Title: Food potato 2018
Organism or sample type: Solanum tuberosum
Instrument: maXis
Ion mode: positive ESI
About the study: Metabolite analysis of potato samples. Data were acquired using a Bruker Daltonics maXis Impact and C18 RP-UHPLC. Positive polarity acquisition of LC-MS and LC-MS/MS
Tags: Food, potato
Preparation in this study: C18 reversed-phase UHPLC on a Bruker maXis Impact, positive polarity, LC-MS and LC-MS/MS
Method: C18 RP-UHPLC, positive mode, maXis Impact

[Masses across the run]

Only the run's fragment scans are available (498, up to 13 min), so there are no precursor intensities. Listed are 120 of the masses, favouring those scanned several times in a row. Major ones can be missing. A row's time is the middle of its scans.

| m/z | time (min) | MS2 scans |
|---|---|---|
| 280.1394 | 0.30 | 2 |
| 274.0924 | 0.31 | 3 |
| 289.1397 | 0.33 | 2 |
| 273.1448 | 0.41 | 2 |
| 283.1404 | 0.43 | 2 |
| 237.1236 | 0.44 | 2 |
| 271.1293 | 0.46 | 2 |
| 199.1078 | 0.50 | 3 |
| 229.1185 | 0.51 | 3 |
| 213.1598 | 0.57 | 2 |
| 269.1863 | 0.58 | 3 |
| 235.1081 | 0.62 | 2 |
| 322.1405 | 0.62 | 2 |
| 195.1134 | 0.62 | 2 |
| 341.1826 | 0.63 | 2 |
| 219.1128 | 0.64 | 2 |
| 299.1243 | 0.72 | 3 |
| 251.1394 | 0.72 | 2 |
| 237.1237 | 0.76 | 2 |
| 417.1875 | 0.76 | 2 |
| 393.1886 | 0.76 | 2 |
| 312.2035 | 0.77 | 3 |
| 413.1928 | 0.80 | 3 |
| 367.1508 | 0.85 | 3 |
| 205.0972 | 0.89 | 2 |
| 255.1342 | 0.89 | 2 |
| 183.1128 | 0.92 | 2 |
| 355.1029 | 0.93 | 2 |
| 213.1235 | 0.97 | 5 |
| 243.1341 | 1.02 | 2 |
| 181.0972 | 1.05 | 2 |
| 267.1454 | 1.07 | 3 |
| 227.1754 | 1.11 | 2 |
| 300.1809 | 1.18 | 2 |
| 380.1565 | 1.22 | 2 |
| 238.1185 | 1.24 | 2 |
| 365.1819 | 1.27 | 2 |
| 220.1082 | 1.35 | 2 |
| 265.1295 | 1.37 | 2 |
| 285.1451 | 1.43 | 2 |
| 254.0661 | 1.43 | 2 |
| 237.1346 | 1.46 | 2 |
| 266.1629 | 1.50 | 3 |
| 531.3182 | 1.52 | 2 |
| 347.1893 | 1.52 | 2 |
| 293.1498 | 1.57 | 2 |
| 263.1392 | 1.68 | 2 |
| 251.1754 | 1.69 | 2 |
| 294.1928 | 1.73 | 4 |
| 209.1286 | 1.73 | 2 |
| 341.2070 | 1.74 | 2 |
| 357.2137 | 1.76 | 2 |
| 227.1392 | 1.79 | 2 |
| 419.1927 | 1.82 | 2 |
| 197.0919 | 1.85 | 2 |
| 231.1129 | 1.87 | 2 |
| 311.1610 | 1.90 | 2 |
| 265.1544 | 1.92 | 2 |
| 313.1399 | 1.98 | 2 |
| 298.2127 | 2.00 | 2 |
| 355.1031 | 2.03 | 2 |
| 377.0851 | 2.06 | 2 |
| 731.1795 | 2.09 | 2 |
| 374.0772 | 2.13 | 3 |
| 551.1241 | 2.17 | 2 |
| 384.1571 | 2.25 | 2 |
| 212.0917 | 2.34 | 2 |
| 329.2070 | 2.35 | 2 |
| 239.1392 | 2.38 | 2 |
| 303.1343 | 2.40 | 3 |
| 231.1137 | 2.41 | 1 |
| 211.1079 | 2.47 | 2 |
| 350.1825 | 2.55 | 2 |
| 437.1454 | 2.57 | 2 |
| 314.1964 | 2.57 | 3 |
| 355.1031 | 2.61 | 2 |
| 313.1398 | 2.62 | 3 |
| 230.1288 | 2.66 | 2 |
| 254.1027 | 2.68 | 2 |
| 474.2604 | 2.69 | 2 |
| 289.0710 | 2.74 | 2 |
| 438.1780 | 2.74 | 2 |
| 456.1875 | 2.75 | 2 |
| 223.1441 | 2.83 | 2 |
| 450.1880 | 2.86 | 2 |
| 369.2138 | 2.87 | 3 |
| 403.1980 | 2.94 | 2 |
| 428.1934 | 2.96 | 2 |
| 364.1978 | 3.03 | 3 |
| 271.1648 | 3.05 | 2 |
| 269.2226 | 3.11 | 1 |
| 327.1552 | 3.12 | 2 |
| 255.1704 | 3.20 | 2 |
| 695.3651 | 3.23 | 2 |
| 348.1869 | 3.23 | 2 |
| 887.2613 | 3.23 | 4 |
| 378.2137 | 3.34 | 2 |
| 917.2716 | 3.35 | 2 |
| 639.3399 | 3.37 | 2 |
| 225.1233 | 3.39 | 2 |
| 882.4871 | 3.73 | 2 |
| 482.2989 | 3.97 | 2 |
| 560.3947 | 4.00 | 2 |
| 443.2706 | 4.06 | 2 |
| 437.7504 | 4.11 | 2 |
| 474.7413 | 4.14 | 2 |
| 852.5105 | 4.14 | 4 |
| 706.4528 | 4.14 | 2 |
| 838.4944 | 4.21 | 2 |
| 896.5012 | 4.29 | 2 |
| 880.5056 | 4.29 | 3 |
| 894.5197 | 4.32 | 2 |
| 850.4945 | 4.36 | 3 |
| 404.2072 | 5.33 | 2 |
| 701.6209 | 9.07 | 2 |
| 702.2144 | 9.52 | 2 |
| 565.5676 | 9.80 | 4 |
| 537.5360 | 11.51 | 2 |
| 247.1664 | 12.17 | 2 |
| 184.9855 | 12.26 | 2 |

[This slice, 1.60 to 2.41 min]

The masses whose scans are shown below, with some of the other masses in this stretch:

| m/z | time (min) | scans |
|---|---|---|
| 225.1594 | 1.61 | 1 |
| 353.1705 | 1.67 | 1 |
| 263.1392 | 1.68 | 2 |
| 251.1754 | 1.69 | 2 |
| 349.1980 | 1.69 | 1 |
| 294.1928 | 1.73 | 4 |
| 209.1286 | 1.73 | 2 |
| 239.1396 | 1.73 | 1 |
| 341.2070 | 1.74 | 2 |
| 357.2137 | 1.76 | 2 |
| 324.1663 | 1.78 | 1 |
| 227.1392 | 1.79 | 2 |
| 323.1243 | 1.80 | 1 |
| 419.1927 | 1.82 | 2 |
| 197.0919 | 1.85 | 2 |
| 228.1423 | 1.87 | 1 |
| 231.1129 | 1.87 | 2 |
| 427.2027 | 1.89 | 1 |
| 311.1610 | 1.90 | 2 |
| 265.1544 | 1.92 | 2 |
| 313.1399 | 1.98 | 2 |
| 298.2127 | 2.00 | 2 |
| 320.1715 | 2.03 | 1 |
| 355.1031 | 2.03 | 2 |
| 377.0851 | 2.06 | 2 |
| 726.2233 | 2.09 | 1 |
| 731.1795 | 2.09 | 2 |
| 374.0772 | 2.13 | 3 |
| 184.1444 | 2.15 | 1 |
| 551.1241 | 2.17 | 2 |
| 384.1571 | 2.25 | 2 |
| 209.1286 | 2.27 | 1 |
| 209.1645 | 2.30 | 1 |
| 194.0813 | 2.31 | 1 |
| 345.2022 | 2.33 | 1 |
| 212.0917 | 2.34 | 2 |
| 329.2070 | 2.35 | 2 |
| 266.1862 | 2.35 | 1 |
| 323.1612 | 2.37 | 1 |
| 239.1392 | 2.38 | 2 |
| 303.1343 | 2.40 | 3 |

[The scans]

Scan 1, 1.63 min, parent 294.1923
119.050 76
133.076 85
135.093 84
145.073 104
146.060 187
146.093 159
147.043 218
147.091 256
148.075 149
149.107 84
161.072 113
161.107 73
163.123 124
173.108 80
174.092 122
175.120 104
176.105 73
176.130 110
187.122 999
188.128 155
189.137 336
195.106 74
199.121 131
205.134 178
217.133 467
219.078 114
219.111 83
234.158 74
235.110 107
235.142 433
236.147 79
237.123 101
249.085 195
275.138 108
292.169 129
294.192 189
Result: C14H24N5O2+; most likely C14H23N5O2 as [M+H]+. No structure assigned. This scan alone may not settle the call.
Peaks: m/z 119.050 C8H7O+; m/z 133.076 C8H9N2+; m/z 146.060 C9H8NO+; m/z 146.093 C5H12N3O2+; m/z 147.043 C9H7O2+; m/z 147.091 C9H11N2+; m/z 148.075 C9H10NO+; m/z 149.107 C9H13N2+; m/z 161.072 C9H9N2O+; m/z 161.107 C10H13N2+; m/z 163.123 C10H15N2+; m/z 174.092 C11H12NO+; m/z 176.130 C11H16N2+•; m/z 187.122 C12H15N2+; m/z 189.137 C12H17N2+; m/z 205.134 C12H17N2O+ loss of C2H7N3O; m/z 217.133 C13H17N2O+ loss of CH7N3O; m/z 235.142 C11H17N5O+•; m/z 294.192 C14H24N5O2+ precursor

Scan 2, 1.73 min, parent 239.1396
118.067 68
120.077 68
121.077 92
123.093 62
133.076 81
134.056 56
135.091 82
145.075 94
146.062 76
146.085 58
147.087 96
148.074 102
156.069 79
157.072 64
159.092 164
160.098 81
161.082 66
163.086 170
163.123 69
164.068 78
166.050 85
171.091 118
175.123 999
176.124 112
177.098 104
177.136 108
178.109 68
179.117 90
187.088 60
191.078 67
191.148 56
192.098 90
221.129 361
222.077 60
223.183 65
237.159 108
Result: C12H19N2O3+; most likely C12H18N2O3 as [M+H]+. No structure assigned.
Peaks: m/z 121.077 C7H9N2+; m/z 133.076 C8H9N2+; m/z 135.091 C8H11N2+; m/z 145.075 C9H9N2+; m/z 159.092 C10H11N2+; m/z 163.086 C9H11N2O+ loss of C3H8O2; m/z 163.123 C10H15N2+ loss of C2H4O3; m/z 166.050 C8H8NO3+ loss of C4H11N; m/z 171.091 C11H11N2+; m/z 175.123 C11H15N2+ loss of CH2O2 + H2O; m/z 179.117 C10H15N2O+ loss of C2H4O2

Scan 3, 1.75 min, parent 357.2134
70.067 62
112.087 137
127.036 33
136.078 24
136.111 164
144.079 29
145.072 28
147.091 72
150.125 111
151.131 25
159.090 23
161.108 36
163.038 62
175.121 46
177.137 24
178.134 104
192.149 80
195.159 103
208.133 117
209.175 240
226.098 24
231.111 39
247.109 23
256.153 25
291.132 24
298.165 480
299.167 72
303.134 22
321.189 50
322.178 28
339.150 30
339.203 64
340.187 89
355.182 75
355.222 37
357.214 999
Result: C16H29N4O5+; most likely C16H28N4O5 as [M+H]+. No structure assigned.
Peaks: m/z 112.087 C5H10N3+; m/z 136.111 C9H14N+; m/z 145.072 C4H9N4O2+; m/z 147.091 C9H11N2+; m/z 161.108 C10H13N2+; m/z 163.038 C9H7O3+; m/z 178.134 C10H16N3+; m/z 192.149 C11H18N3+; m/z 195.159 C10H19N4+; m/z 208.133 C12H18NO2+; m/z 209.175 C11H21N4+; m/z 226.098 C13H12N3O+; m/z 298.165 C15H24NO5+ loss of CH5N3; m/z 339.203 C16H27N4O4+ loss of H2O; m/z 340.187 C16H26N3O5+ loss of NH3; m/z 357.214 C16H29N4O5+ precursor

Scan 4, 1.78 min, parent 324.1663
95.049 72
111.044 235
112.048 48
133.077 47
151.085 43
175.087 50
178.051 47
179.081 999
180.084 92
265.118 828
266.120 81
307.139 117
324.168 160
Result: Losses from the precursor: NH3 to 307.139. Low-mass fragments fit 95.049 C6H7O+.

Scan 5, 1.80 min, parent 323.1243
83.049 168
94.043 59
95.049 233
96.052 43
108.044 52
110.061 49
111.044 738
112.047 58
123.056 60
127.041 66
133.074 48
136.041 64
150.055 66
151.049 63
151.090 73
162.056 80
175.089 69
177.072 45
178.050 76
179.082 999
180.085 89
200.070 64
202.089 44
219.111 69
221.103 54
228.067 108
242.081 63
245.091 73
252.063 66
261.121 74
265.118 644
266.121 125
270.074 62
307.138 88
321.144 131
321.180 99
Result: Best ion formula, uncertain: C15H19N2O6+.
Peaks: m/z 83.049 C5H7O+; m/z 95.049 C6H7O+; m/z 108.044 C6H6NO+; m/z 111.044 C6H7O2+; m/z 123.056 C6H7N2O+; m/z 150.055 C8H8NO2+; m/z 151.049 C7H7N2O2+; m/z 178.050 C9H8NO3+; m/z 179.082 C9H11N2O2+; m/z 200.070 C12H10NO2+; m/z 242.081 C14H12NO3+; m/z 245.091 C13H13N2O3+ loss of C2H6O3; m/z 265.118 C13H17N2O4+ loss of C2H2O2; m/z 270.074 C15H12NO4+ loss of 2 H2O + NH3

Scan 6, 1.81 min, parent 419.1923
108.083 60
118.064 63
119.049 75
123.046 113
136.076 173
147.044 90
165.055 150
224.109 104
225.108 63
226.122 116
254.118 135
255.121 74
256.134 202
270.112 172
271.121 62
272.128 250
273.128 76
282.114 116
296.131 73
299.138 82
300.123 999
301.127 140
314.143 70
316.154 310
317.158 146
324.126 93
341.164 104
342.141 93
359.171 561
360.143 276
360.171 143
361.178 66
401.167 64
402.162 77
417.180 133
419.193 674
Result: Losses from the precursor: C2H4O2 to 359.171. Low-mass fragments fit 136.076 C8H10NO+, 118.064 C8H8N+. Possible markers: 136.076 (tyrosine immonium).

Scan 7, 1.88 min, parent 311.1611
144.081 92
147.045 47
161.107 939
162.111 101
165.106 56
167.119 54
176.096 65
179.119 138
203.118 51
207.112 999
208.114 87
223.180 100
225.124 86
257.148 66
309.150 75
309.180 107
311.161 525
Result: Losses from the precursor: C5H8O4 to 179.119. Low-mass fragments fit 161.107 C10H13N2+, 144.081 C10H10N+. Candidate ion formulas, none certain: C15H23N2O5+, score 0.38.

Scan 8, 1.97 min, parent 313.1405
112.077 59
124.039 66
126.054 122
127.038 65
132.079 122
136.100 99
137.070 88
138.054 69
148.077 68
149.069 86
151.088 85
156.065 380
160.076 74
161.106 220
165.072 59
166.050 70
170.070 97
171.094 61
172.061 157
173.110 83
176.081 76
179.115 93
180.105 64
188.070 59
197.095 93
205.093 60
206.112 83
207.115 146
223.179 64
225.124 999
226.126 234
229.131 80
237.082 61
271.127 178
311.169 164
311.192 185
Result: Best ion formula, uncertain: C14H21N2O6+. This scan alone may not settle the call.

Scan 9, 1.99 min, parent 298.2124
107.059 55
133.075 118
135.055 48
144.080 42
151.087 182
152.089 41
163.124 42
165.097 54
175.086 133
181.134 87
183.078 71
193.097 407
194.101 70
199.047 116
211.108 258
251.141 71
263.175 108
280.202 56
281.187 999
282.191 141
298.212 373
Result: Best ion formula, uncertain: C15H28N3O3+. This scan alone may not settle the call.

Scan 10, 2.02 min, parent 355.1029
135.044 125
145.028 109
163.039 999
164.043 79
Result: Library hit: Chlorogenic Acid; C16H18O9; [M+H]+; c1cc(C=CC(=O)OC2CC(O)(C(=O)O)CC(O)C2O)cc(O)c1O. The spectrum does not separate it from Cryptochlorogenic acid (O=C(C=Cc1ccc(O)c(O)c1)OC1C(O)CC(O)(C(=O)O)CC1O).
Peaks: m/z 135.044 C8H7O2+; m/z 145.028 C9H5O2+; m/z 163.039 C9H7O3+

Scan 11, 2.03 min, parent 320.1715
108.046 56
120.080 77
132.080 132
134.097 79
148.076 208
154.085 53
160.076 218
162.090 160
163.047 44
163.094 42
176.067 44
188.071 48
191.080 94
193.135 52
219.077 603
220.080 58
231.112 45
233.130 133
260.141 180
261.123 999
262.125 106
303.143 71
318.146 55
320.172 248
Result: C15H22N5O3+; most likely C15H21N5O3 as [M+H]+. No structure assigned.
Peaks: m/z 120.080 C8H10N+; m/z 132.080 C9H10N+; m/z 134.097 C9H12N+; m/z 148.076 C9H10NO+; m/z 160.076 C10H10NO+; m/z 162.090 C8H10N4+•; m/z 188.071 C11H10NO2+; m/z 219.077 C11H11N2O3+; m/z 231.112 C13H15N2O2+ loss of C2H7N3O; m/z 261.123 C14H17N2O3+ loss of CH5N3; m/z 320.172 C15H22N5O3+ precursor
Ranked candidates for C15H21N5O3 [M+H]+: N=C(N)NCCCC1NC(=O)C(Cc2ccc(O)cc2)NC1=O: 37%; other: 63%

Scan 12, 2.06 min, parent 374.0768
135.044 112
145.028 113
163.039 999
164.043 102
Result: Candidate ion formulas, none certain: C15H15F3N3O3S+, score 0.44; C20H12N3O5+, score 0.17.

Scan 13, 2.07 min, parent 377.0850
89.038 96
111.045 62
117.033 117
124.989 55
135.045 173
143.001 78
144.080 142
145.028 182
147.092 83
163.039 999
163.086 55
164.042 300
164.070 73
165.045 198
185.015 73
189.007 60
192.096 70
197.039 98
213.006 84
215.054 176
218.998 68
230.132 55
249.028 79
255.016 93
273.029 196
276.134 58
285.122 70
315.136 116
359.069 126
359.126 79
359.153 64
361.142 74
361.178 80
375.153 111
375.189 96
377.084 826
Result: Elutes with scan 10, and the two masses fit one molecule, C16H18O9, as [M+H]+ there and [M+Na]+ here. [M+Na]+ of C16H18O9; best candidate, uncertain: Chlorogenic Acid, O=C(C=Cc1ccc(O)c(O)c1)OC1CC(O)(C(=O)O)CC(O)C1O.
Peaks: m/z 89.038 C7H5+; m/z 117.033 C8H5O+; m/z 145.028 C9H5O2+; m/z 163.039 C9H7O3+; m/z 215.054 C9H11O6+; m/z 377.084 C16H18NaO9+ precursor
Ranked candidates for C16H18O9 [M+Na]+: Chlorogenic Acid, O=C(C=Cc1ccc(O)c(O)c1)OC1CC(O)(C(=O)O)CC(O)C1O: 52%; Cryptochlorogenic acid, O=C(C=Cc1ccc(O)c(O)c1)OC1C(O)CC(O)(C(=O)O)CC1O: 13%; 1-Caffeoylquinic acid, O=C(C=Cc1ccc(O)c(O)c1)OC1(C(=O)O)CC(O)C(O)C(O)C1: 5%; other: 30%

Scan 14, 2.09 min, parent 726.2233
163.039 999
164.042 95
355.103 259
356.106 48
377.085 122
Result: Appears at about the same time as scan 10, and together they fit one molecule, C16H18O9, as [M+H]+ there and [2M+NH4]+ here. [2M+NH4]+ of C16H18O9; a weak lead is Chlorogenic Acid, O=C(C=Cc1ccc(O)c(O)c1)OC1CC(O)(C(=O)O)CC(O)C1O or something close to it. This ion alone may not settle the call.
Peaks: m/z 163.039 C9H7O3+; m/z 355.103 C16H19O9+; m/z 377.085 C18H17O9+

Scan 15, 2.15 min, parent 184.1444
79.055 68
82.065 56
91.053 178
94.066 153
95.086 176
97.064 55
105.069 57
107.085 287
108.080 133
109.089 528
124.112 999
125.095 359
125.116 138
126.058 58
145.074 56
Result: Best ion formula, uncertain: C9H18N3O+.
Peaks: m/z 82.065 C5H8N+; m/z 94.066 C6H8N+ loss of C3H10N2O; m/z 95.086 C7H11+ loss of C2H7N3O; m/z 97.064 C6H9O+ loss of C3H9N3; m/z 107.085 C8H11+ loss of CH7N3O; m/z 108.080 C7H10N+ loss of C2H8N2O; m/z 124.112 C8H14N+ loss of CH4N2O

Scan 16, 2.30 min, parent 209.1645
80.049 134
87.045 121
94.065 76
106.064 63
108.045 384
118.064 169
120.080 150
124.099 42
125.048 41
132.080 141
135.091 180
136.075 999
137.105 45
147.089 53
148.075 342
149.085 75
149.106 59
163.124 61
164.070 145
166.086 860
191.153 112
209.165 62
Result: C12H21N2O+; most likely C12H20N2O as [M+H]+. No structure assigned.
Peaks: m/z 80.049 C5H6N+; m/z 94.065 C6H8N+; m/z 108.045 C6H6NO+; m/z 120.080 C8H10N+ loss of C4H11NO; m/z 132.080 C9H10N+; m/z 135.091 C8H11N2+ loss of C4H10O; m/z 136.075 C8H10NO+ loss of C4H11N; m/z 163.124 C10H15N2+ loss of C2H6O; m/z 191.153 C12H19N2+ loss of H2O; m/z 209.165 C12H21N2O+ precursor

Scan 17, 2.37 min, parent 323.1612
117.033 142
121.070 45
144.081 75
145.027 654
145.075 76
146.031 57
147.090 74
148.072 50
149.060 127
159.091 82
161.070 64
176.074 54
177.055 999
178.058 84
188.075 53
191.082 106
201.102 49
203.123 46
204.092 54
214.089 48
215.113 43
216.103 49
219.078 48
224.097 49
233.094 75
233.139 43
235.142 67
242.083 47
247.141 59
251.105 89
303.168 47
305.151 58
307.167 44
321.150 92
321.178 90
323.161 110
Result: C16H23N2O5+; most likely C16H22N2O5 as [M+H]+. No structure assigned.
Peaks: m/z 117.033 C8H5O+; m/z 144.081 C10H10N+; m/z 145.027 C9H5O2+; m/z 149.060 C9H9O2+; m/z 159.091 C10H11N2+; m/z 161.070 C9H9N2O+; m/z 177.055 C10H9O3+; m/z 201.102 C12H13N2O+; m/z 216.103 C13H14NO2+; m/z 323.161 C16H23N2O5+ precursor

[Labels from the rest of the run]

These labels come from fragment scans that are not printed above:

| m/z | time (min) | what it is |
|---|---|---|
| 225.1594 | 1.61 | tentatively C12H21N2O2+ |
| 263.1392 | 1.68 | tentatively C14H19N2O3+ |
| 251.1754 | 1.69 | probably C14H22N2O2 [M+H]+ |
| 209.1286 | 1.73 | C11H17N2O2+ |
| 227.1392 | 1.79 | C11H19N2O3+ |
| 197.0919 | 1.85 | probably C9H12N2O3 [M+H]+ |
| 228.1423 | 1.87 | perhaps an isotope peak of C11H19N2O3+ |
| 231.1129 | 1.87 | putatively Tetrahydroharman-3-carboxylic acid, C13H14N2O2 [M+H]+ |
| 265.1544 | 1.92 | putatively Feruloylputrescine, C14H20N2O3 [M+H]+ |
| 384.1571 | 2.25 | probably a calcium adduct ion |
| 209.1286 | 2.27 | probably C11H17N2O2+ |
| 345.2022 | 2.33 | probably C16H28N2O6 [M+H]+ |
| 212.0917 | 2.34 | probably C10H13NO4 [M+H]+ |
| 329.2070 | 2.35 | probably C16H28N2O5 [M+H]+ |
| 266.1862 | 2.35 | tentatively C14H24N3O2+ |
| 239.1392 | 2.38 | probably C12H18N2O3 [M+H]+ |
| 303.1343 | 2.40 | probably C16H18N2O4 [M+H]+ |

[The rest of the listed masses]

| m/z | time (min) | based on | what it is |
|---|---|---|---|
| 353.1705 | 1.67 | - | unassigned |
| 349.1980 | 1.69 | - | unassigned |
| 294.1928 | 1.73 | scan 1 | probably C14H23N5O2 [M+H]+ |
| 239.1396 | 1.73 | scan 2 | probably C12H18N2O3 [M+H]+ |
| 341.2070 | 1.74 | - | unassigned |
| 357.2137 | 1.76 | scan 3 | probably C16H28N4O5 [M+H]+ |
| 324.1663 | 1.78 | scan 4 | unassigned |
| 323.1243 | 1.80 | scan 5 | tentatively C15H19N2O6+ |
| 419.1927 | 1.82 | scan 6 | unassigned |
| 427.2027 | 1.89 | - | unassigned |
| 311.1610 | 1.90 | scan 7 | unassigned |
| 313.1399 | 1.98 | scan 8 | tentatively C14H21N2O6+ |
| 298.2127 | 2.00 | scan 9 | tentatively C15H28N3O3+ |
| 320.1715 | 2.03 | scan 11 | probably C15H21N5O3 [M+H]+ |
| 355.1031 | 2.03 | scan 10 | putatively Chlorogenic Acid or an isomer, C16H18O9 [M+H]+ |
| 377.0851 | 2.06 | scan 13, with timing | probably [M+Na]+ of the molecule that gives 355.1031 (putatively Chlorogenic Acid or an isomer) |
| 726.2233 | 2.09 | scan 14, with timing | probably [2M+NH4]+ of the molecule that gives 355.1031 (putatively Chlorogenic Acid or an isomer) |
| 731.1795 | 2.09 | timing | probably [2M+Na]+ of the molecule that gives 355.1031 (putatively Chlorogenic Acid or an isomer) |
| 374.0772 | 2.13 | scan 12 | unassigned |
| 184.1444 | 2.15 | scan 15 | tentatively C9H18N3O+ |
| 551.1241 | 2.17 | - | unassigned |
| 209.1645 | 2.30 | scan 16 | probably C12H20N2O [M+H]+ |
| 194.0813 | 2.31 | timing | probably [M+H-H2O]+ of the molecule that gives 212.0917 (C10H13NO4) |
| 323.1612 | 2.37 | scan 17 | probably C16H22N2O5 [M+H]+ |

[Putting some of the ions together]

- At 2.03 min, 4 masses probably come from one molecule, putatively Chlorogenic Acid or an isomer (C16H18O9): 355.1031 [M+H]+, 377.0851 [M+Na]+, 731.1795 [2M+Na]+ and 726.2233 [2M+NH4]+.
- At 2.34 min, 2 masses probably come from one molecule, C10H13NO4: 212.0917 [M+H]+ and 194.0813 [M+H-H2O]+.